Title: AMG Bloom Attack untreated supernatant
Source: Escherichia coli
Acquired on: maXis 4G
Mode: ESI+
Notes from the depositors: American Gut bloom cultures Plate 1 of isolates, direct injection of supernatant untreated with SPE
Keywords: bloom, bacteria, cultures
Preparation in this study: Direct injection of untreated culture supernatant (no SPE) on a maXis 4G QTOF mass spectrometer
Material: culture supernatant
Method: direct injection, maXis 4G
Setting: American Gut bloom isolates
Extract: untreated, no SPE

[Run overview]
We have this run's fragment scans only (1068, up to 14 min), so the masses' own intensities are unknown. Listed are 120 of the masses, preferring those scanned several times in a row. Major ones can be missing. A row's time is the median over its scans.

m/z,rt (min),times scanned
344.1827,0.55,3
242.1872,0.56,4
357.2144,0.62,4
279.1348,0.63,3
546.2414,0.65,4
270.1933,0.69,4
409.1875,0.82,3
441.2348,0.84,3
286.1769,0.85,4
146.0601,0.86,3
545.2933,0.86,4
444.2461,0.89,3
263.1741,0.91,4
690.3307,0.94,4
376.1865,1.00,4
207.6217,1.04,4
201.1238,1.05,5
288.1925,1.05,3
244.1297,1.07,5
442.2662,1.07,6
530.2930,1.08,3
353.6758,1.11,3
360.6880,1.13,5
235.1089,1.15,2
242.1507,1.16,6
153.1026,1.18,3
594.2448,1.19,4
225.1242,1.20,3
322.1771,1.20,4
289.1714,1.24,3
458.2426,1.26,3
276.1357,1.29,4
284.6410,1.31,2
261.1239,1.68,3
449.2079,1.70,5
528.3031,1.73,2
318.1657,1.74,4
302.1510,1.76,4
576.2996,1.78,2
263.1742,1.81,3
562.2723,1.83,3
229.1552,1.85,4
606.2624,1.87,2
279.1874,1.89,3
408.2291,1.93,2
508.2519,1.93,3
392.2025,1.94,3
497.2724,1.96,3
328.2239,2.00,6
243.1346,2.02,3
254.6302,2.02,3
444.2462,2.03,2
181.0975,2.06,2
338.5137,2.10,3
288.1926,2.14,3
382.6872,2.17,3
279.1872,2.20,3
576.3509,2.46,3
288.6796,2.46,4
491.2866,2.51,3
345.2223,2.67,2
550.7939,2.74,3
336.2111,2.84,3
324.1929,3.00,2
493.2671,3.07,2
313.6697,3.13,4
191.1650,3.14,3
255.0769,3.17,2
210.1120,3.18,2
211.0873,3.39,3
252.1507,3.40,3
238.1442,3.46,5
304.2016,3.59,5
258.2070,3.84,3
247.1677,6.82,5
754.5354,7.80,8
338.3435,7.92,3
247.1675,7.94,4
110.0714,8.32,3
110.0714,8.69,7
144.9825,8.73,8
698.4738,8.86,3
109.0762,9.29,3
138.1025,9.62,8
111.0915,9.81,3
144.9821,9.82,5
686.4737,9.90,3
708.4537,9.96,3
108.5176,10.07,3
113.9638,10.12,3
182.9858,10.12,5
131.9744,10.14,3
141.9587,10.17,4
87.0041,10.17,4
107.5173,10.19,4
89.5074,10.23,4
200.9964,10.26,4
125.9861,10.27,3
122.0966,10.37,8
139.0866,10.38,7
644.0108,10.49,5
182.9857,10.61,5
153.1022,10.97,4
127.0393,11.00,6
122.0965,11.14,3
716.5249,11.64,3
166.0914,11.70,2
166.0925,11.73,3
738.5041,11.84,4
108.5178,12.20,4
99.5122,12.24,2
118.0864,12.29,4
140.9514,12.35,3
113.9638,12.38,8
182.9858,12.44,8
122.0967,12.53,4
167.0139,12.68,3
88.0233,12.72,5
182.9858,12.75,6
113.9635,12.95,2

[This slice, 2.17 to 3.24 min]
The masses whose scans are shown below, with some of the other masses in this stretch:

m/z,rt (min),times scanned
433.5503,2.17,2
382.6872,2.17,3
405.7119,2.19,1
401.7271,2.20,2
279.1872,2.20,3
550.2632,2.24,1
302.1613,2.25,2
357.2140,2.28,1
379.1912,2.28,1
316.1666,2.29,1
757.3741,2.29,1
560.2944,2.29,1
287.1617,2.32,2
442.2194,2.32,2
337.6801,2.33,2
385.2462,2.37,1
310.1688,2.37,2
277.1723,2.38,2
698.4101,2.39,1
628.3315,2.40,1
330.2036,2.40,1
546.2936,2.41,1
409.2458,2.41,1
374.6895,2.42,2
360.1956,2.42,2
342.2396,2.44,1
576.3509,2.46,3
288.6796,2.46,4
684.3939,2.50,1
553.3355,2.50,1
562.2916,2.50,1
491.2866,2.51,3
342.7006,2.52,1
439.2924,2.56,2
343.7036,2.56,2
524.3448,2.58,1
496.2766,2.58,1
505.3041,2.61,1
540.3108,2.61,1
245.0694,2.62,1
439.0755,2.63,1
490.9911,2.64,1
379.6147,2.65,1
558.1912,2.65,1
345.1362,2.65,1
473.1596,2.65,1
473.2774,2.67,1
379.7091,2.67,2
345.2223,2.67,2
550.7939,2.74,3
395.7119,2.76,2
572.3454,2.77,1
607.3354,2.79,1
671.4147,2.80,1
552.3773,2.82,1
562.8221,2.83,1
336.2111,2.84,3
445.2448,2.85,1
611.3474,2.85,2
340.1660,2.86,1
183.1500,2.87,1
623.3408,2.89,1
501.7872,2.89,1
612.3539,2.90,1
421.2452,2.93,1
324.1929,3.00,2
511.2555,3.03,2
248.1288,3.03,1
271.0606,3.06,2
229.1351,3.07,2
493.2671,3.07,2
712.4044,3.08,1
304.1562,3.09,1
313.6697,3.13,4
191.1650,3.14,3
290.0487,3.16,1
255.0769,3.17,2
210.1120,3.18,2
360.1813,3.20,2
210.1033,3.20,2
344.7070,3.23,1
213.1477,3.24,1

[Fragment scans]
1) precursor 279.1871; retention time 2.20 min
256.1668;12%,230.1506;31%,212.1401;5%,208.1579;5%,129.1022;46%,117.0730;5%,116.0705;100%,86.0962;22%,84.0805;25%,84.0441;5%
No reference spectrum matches. Formula: undetermined. Fragments with one fitting formula: 86.0962 C5H12N+, 84.0805 C5H10N+.

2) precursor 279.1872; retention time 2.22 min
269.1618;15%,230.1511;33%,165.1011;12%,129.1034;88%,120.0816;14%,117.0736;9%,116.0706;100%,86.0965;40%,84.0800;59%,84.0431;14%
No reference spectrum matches. Formula: undetermined. Fragments with one fitting formula: 120.0816 C8H10N+, 86.0965 C5H12N+, 84.0800 C5H10N+.

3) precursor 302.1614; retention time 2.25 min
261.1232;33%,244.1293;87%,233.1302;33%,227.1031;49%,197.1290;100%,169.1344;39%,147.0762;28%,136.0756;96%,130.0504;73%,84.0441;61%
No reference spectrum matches. Formula: undetermined. Fragments with one fitting formula: 169.1344 C9H17N2O+, 130.0504 C5H8NO3+, 84.0441 C4H6NO+.

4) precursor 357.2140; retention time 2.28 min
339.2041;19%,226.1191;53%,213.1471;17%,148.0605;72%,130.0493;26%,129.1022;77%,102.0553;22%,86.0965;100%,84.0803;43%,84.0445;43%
Ion C16H29N4O5+, likely [M+H]+ of C16H28N4O5; structure open.
Peaks: 84.0445 = C4H6NO+ | 84.0803 = C5H10N+ | 86.0965 = C5H12N+ | 102.0553 = C4H8NO2+ | 129.1022 = C6H13N2O+ | 130.0493 = C5H8NO3+ | 148.0605 = C5H10NO4+ | 226.1191 = C10H16N3O3+ | 339.2041 = C16H27N4O4+

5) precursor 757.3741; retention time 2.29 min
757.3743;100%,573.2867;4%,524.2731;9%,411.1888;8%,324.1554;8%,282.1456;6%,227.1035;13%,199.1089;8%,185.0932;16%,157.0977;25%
Ion C32H53N8O13+, likely [M+H]+ of C32H52N8O13; structure open. Class: Polypeptides.
Peaks: 157.0977 = C7H13N2O2+ | 185.0932 = C8H13N2O3+ | 199.1089 = C9H15N2O3+ | 757.3743 = precursor

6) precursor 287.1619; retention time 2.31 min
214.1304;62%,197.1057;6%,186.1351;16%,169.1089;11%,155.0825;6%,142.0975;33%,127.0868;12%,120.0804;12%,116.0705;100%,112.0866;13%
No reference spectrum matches. Formula: undetermined. Fragments with one fitting formula: 120.0804 C8H10N+, 116.0705 C5H10NO2+, 112.0866 C5H10N3+.

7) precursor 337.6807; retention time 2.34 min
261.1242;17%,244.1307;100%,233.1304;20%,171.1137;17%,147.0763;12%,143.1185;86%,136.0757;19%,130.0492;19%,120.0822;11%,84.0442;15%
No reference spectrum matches. Formula: undetermined. Fragments with one fitting formula: 130.0492 C5H8NO3+, 84.0442 C4H6NO+.

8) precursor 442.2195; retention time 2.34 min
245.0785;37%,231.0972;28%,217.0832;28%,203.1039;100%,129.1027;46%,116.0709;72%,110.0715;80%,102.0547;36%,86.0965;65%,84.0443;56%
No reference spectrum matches. Ranked ion formulas (unconfirmed): C20H32N3O8+, score 0.13. Fragments with one fitting formula: 129.1027 C6H13N2O+, 116.0709 C5H10NO2+, 102.0547 C4H8NO2+, 86.0965 C5H12N+, 84.0443 C4H6NO+.

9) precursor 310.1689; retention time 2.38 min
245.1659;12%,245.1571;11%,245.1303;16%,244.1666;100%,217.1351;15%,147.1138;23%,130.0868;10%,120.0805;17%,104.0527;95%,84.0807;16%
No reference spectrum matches. Ranked ion formulas (unconfirmed): C13H28NO5S+, score 0.15. Fragments with one fitting formula: 130.0868 C6H12NO2+, 120.0805 C8H10N+, 84.0807 C5H10N+.

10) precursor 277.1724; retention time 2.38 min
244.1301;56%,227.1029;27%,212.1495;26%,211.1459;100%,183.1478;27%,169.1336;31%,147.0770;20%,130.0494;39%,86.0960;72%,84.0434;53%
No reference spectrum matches. Formula: undetermined. Fragments with one fitting formula: 86.0960 C5H12N+.

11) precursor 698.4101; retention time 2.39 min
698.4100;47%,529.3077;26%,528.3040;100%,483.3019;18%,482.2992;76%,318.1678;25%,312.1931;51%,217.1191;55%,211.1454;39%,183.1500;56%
Ion C32H56N7O10+, likely [M+H]+ of C32H55N7O10; structure open. Class: Polypeptides.
Peaks: 183.1500 = C10H19N2O+ | 211.1454 = C11H19N2O2+ | 698.4100 = precursor

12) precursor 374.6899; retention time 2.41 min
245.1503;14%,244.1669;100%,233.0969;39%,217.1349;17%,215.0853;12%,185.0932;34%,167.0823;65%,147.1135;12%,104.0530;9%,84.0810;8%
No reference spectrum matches. Formula: undetermined. Fragments with one fitting formula: 84.0810 C5H10N+.

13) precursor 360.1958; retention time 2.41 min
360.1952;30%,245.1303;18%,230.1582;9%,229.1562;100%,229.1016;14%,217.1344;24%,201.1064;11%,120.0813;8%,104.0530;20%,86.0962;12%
Ion C16H30N3O4S+, likely [M+H]+ of C16H29N3O4S; structure open.
Peaks: 86.0962 = C5H12N+ | 104.0530 = C4H10NS+ | 120.0813 = C8H10N+ | 201.1064 = C9H17N2OS+ | 217.1344 = C13H17N2O+ | 229.1016 = C10H17N2O2S+ | 229.1562 = C11H21N2O3+ | 360.1952 = precursor
Ranked candidates for C16H29N3O4S [M+H]+: 0.26 Met-Pro-Ile, CCC(C)C(NC(=O)C1CCCN1C(=O)C(N)CCSC)C(=O)O | 0.21 Met-Pro-Leu, CSCCC(N)C(=O)N1CCCC1C(=O)NC(CC(C)C)C(=O)O | 0.53 not listed

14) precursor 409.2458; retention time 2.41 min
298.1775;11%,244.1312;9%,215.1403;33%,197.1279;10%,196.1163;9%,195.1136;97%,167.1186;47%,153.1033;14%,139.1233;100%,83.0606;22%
Ion C20H33N4O5+, likely [M+H]+ of C20H32N4O5; structure open. Class: Carboxylic acids and derivatives.
Peaks: 83.0606 = C4H7N2+ | 139.1233 = C8H15N2+ | 153.1033 = C8H13N2O+ | 167.1186 = C9H15N2O+ | 195.1136 = C10H15N2O2+ | 197.1279 = C10H17N2O2+ | 215.1403 = C10H19N2O3+ | 298.1775 = C14H24N3O4+
Ranked candidates for C20H32N4O5 [M+H]+: 0.07 CC(C)C(NC(=O)C1CCCN1C(=O)C1CCCN1C(=O)C1CCCN1)C(=O)O (in silico) | 0.05 CC(C)C(NC(=O)C1CCCN1C(=O)C1CCCN1)C(=O)N1CCCC1C(=O)O (in silico) | 0.88 not listed

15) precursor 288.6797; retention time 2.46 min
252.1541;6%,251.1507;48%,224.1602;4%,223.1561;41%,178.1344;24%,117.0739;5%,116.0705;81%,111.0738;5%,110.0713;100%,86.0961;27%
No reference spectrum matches. Formula: undetermined. Fragments with one fitting formula: 86.0961 C5H12N+.

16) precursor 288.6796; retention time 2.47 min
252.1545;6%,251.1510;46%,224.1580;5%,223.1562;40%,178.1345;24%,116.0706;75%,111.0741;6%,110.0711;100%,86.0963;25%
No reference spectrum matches. Formula: undetermined. Fragments with one fitting formula: 86.0963 C5H12N+.

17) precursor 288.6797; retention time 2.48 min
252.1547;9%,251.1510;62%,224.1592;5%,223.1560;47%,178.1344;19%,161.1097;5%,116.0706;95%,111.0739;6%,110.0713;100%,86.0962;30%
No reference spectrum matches. Formula: undetermined. Fragments with one fitting formula: 86.0962 C5H12N+.

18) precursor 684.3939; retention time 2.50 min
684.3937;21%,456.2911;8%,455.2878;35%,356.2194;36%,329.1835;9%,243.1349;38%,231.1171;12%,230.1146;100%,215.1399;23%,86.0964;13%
Ion C31H54N7O10+, likely [M+H]+ of C31H53N7O10; structure open.
Peaks: 86.0964 = C5H12N+ | 215.1399 = C10H19N2O3+ | 684.3937 = precursor

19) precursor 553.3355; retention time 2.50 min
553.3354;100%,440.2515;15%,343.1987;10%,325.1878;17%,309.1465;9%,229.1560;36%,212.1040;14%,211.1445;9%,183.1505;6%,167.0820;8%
Ion C26H45N6O7+, likely [M+H]+ of C26H44N6O7; structure open.
Peaks: 167.0820 = C8H11N2O2+ | 183.1505 = C10H19N2O+ | 211.1445 = C11H19N2O2+ | 212.1040 = C9H14N3O3+ | 229.1560 = C11H21N2O3+ | 309.1465 = C15H21N2O5+ | 325.1878 = C15H25N4O4+ | 343.1987 = C15H27N4O5+ | 440.2515 = C20H34N5O6+ | 553.3354 = precursor

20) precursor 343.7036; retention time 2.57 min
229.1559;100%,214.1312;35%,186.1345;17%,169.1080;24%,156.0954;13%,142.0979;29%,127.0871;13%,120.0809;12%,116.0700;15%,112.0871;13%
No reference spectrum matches. Formula: undetermined. Fragments with one fitting formula: 127.0871 C6H11N2O+, 120.0809 C8H10N+, 116.0700 C5H10NO2+.

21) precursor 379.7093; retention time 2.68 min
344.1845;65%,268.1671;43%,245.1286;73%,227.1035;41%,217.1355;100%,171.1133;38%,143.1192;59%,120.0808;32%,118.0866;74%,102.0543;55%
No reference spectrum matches. Formula: undetermined. Fragments with one fitting formula: 120.0808 C8H10N+, 118.0866 C5H12NO2+, 102.0543 C4H8NO2+.

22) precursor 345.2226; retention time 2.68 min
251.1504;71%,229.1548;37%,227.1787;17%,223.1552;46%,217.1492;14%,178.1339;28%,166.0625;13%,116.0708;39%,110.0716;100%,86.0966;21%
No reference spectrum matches. Formula: undetermined. Fragments with one fitting formula: 116.0708 C5H10NO2+, 86.0966 C5H12N+.

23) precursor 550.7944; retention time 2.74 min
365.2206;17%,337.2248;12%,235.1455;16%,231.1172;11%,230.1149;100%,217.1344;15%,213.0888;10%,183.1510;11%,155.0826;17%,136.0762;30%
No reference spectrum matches. Formula: undetermined. Fragments with one fitting formula: 136.0762 C8H10NO+.

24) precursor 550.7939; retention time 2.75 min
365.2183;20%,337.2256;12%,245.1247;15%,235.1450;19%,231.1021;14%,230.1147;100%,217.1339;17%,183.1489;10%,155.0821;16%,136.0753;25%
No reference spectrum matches. Formula: undetermined.

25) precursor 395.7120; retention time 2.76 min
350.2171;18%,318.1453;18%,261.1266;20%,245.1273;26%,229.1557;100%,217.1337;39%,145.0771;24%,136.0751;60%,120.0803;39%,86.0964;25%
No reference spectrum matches. Formula: undetermined. Fragments with one fitting formula: 120.0803 C8H10N+, 86.0964 C5H12N+.

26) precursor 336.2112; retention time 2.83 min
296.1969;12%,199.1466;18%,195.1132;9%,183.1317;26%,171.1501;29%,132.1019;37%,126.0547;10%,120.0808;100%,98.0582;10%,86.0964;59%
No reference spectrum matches. Ranked ion formulas (unconfirmed): C19H31NO2P+, score 0.14. Fragments with one fitting formula: 171.1501 C9H19N2O+, 120.0808 C8H10N+, 86.0964 C5H12N+.

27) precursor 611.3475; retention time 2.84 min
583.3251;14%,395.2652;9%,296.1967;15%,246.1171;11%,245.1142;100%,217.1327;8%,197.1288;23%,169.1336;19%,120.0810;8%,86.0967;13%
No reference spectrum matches. Formula: undetermined. Fragments with one fitting formula: 120.0810 C8H10N+, 86.0967 C5H12N+.

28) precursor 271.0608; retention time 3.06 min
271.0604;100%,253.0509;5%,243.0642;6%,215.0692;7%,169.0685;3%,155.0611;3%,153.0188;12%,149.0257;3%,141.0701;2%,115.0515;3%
The ion is C15H11O5+.

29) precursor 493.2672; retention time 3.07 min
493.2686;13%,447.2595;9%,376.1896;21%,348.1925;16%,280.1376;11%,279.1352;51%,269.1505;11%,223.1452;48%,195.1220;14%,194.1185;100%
Ion C24H37N4O7+, likely [M+H]+ of C24H36N4O7; structure open.
Peaks: 194.1185 = C11H16NO2+ | 223.1452 = C12H19N2O2+ | 269.1505 = C13H21N2O4+ | 279.1352 = C14H19N2O4+ | 348.1925 = C18H26N3O4+ | 447.2595 = C23H35N4O5+ | 493.2686 = precursor

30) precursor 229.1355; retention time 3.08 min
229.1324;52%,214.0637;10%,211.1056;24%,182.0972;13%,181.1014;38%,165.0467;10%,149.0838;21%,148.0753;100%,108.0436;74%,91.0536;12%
Ion C14H17N2O+, likely [M+H]+ of C14H16N2O; structure open. A better scan would help confirm this.
Peaks: 91.0536 = C7H7+ | 108.0436 = C6H6NO+ | 148.0753 = C9H10NO+ | 149.0838 = C9H11NO+• | 182.0972 = C13H12N+ | 229.1324 = precursor

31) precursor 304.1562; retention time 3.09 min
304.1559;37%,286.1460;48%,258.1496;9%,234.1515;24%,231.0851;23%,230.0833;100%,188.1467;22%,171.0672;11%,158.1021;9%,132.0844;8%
The ion is C17H22NO4+. A better scan would help confirm this.

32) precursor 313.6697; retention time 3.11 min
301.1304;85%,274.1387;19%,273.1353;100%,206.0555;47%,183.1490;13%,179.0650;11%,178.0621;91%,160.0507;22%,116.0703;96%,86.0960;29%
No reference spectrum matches. Formula: undetermined. Fragments with one fitting formula: 86.0960 C5H12N+.

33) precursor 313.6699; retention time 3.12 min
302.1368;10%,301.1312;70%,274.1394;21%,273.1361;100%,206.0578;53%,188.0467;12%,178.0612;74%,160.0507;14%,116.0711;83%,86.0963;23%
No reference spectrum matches. Formula: undetermined. Fragments with one fitting formula: 86.0963 C5H12N+.

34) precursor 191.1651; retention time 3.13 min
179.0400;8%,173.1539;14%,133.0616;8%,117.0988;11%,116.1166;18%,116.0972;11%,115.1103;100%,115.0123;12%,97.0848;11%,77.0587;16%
The ion is C10H23O3+. A better scan would help confirm this.

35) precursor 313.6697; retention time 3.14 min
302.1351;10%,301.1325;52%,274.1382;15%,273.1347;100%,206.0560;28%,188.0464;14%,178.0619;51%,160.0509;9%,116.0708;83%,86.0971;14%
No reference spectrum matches. Formula: undetermined. Fragments with one fitting formula: 86.0971 C5H12N+.

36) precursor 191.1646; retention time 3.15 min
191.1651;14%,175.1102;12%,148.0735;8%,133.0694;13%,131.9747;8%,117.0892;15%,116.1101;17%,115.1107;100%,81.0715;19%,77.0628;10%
The ion is C10H23O3+. A better scan would help confirm this.

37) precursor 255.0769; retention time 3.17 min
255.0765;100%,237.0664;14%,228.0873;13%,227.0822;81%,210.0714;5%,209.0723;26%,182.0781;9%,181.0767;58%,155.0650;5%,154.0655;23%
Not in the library, but it fragments like 11-Hydroxycanthin-6-one (O=c1cccc2c1c1cc[nH]c3ccc(=O)n2c31) offset by +18.0106 = +H2O. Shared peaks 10, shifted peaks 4. Ion formula C14H11N2O3+. Treat the relationship as a lead only.
Peaks: 154.0655 = C11H8N+ | 181.0767 = C12H9N2+ | 209.0723 = C13H9N2O+ | 227.0822 = C13H11N2O2+ | 237.0664 = C14H9N2O2+ | 255.0765 = precursor

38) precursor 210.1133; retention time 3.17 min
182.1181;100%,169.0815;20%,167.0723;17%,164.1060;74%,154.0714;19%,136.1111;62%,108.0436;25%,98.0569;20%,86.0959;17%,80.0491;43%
The ion is C11H16NO3+.
Peaks: 80.0491 = C5H6N+ | 86.0959 = C5H12N+ | 108.0436 = C6H6NO+ | 136.1111 = C9H14N+ | 164.1060 = C10H14NO+ | 182.1181 = C10H16NO2+
Ranked candidates for C11H15NO3 [M+H]+: 0.37 2-(2-formylpyrrol-1-yl)-4-methylpentanoic acid, CC(C)CC(C(=O)O)n1cccc1C=O | 0.04 2-(2-formylpyrrol-1-yl)-3-methylpentanoic acid, CCC(C)C(C(=O)O)n1cccc1C=O | 0.59 not listed

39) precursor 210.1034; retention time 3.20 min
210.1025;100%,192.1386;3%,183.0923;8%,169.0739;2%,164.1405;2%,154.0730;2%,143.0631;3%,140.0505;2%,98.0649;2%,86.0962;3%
Tentative composition C13H12N3+.

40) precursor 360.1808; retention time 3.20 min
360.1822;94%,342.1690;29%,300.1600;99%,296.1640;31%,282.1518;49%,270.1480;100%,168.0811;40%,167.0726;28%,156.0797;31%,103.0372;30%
Ion C20H26NO5+, likely [M+H]+ of C20H25NO5; structure open.
Peaks: 167.0726 = C12H9N+• | 168.0811 = C12H10N+ | 270.1480 = C17H20NO2+ | 296.1640 = C19H22NO2+ | 300.1600 = C18H22NO3+ | 342.1690 = C20H24NO4+ | 360.1822 = precursor

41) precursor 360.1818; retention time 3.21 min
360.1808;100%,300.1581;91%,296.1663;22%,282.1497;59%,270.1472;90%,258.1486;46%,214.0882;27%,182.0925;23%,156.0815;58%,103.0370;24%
Ion C20H26NO5+, likely [M+H]+ of C20H25NO5; structure open.
Peaks: 156.0815 = C11H10N+ | 258.1486 = C16H20NO2+ | 282.1497 = C18H20NO2+ | 296.1663 = C19H22NO2+ | 300.1581 = C18H22NO3+

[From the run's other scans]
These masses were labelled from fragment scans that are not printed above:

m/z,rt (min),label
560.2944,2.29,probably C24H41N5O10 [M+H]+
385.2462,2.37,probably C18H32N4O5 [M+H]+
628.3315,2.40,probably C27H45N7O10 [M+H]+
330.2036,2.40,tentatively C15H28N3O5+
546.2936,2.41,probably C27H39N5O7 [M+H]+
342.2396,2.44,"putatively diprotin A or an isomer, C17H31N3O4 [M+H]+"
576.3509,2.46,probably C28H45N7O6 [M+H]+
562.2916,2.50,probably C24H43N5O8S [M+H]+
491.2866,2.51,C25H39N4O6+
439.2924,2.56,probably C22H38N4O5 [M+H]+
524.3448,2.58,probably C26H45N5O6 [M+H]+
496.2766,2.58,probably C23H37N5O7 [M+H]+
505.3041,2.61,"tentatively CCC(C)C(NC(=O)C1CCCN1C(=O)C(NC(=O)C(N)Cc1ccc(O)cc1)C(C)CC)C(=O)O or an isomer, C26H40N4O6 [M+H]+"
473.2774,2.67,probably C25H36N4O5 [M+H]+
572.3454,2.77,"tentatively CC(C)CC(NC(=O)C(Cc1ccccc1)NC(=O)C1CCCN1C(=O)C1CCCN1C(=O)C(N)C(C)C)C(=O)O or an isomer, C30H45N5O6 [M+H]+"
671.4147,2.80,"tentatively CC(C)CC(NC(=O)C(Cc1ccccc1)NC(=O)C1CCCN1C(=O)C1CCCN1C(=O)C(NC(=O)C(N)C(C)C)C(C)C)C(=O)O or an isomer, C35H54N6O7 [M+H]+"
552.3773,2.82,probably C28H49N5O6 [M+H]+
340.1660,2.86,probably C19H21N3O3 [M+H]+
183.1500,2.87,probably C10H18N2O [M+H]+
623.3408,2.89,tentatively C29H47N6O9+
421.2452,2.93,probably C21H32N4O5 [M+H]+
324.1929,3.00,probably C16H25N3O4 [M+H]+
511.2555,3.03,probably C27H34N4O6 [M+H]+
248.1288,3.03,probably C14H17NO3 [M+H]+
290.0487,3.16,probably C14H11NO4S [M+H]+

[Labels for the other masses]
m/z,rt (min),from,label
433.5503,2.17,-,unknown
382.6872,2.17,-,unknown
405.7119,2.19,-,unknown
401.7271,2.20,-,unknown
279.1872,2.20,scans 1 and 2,unknown
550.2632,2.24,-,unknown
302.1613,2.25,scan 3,unknown
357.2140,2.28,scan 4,probably C16H28N4O5 [M+H]+
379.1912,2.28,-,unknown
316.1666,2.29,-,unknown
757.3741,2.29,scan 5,probably C32H52N8O13 [M+H]+
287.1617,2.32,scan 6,unknown
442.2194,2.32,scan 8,unknown
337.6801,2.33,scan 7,unknown
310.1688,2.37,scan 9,unknown
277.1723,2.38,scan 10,unknown
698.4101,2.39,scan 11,probably C32H55N7O10 [M+H]+
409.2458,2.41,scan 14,probably C20H32N4O5 [M+H]+
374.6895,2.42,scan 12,unknown
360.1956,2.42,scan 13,probably C16H29N3O4S [M+H]+
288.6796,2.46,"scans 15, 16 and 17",unknown
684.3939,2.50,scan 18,probably C31H53N7O10 [M+H]+
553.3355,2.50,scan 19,probably C26H44N6O7 [M+H]+
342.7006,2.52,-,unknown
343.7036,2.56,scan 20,unknown
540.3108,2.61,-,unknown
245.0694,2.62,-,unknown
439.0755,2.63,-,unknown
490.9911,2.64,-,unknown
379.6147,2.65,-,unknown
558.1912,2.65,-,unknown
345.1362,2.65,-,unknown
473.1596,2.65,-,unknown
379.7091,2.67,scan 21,unknown
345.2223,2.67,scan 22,unknown
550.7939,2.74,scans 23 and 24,unknown
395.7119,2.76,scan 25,unknown
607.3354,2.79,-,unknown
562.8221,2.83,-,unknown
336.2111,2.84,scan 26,unknown
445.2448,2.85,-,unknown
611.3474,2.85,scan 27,unknown
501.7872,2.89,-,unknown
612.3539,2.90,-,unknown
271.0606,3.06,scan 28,probably C15H11O5+
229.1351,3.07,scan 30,probably C14H16N2O [M+H]+
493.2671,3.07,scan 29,probably C24H36N4O7 [M+H]+
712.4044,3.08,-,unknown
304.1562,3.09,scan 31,probably C17H22NO4+
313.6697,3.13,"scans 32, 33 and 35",unknown
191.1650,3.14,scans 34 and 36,probably C10H23O3+
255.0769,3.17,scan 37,C14H11N2O3+
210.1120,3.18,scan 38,C11H16NO3+
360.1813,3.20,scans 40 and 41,probably C20H25NO5 [M+H]+
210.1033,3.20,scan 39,tentatively C13H12N3+
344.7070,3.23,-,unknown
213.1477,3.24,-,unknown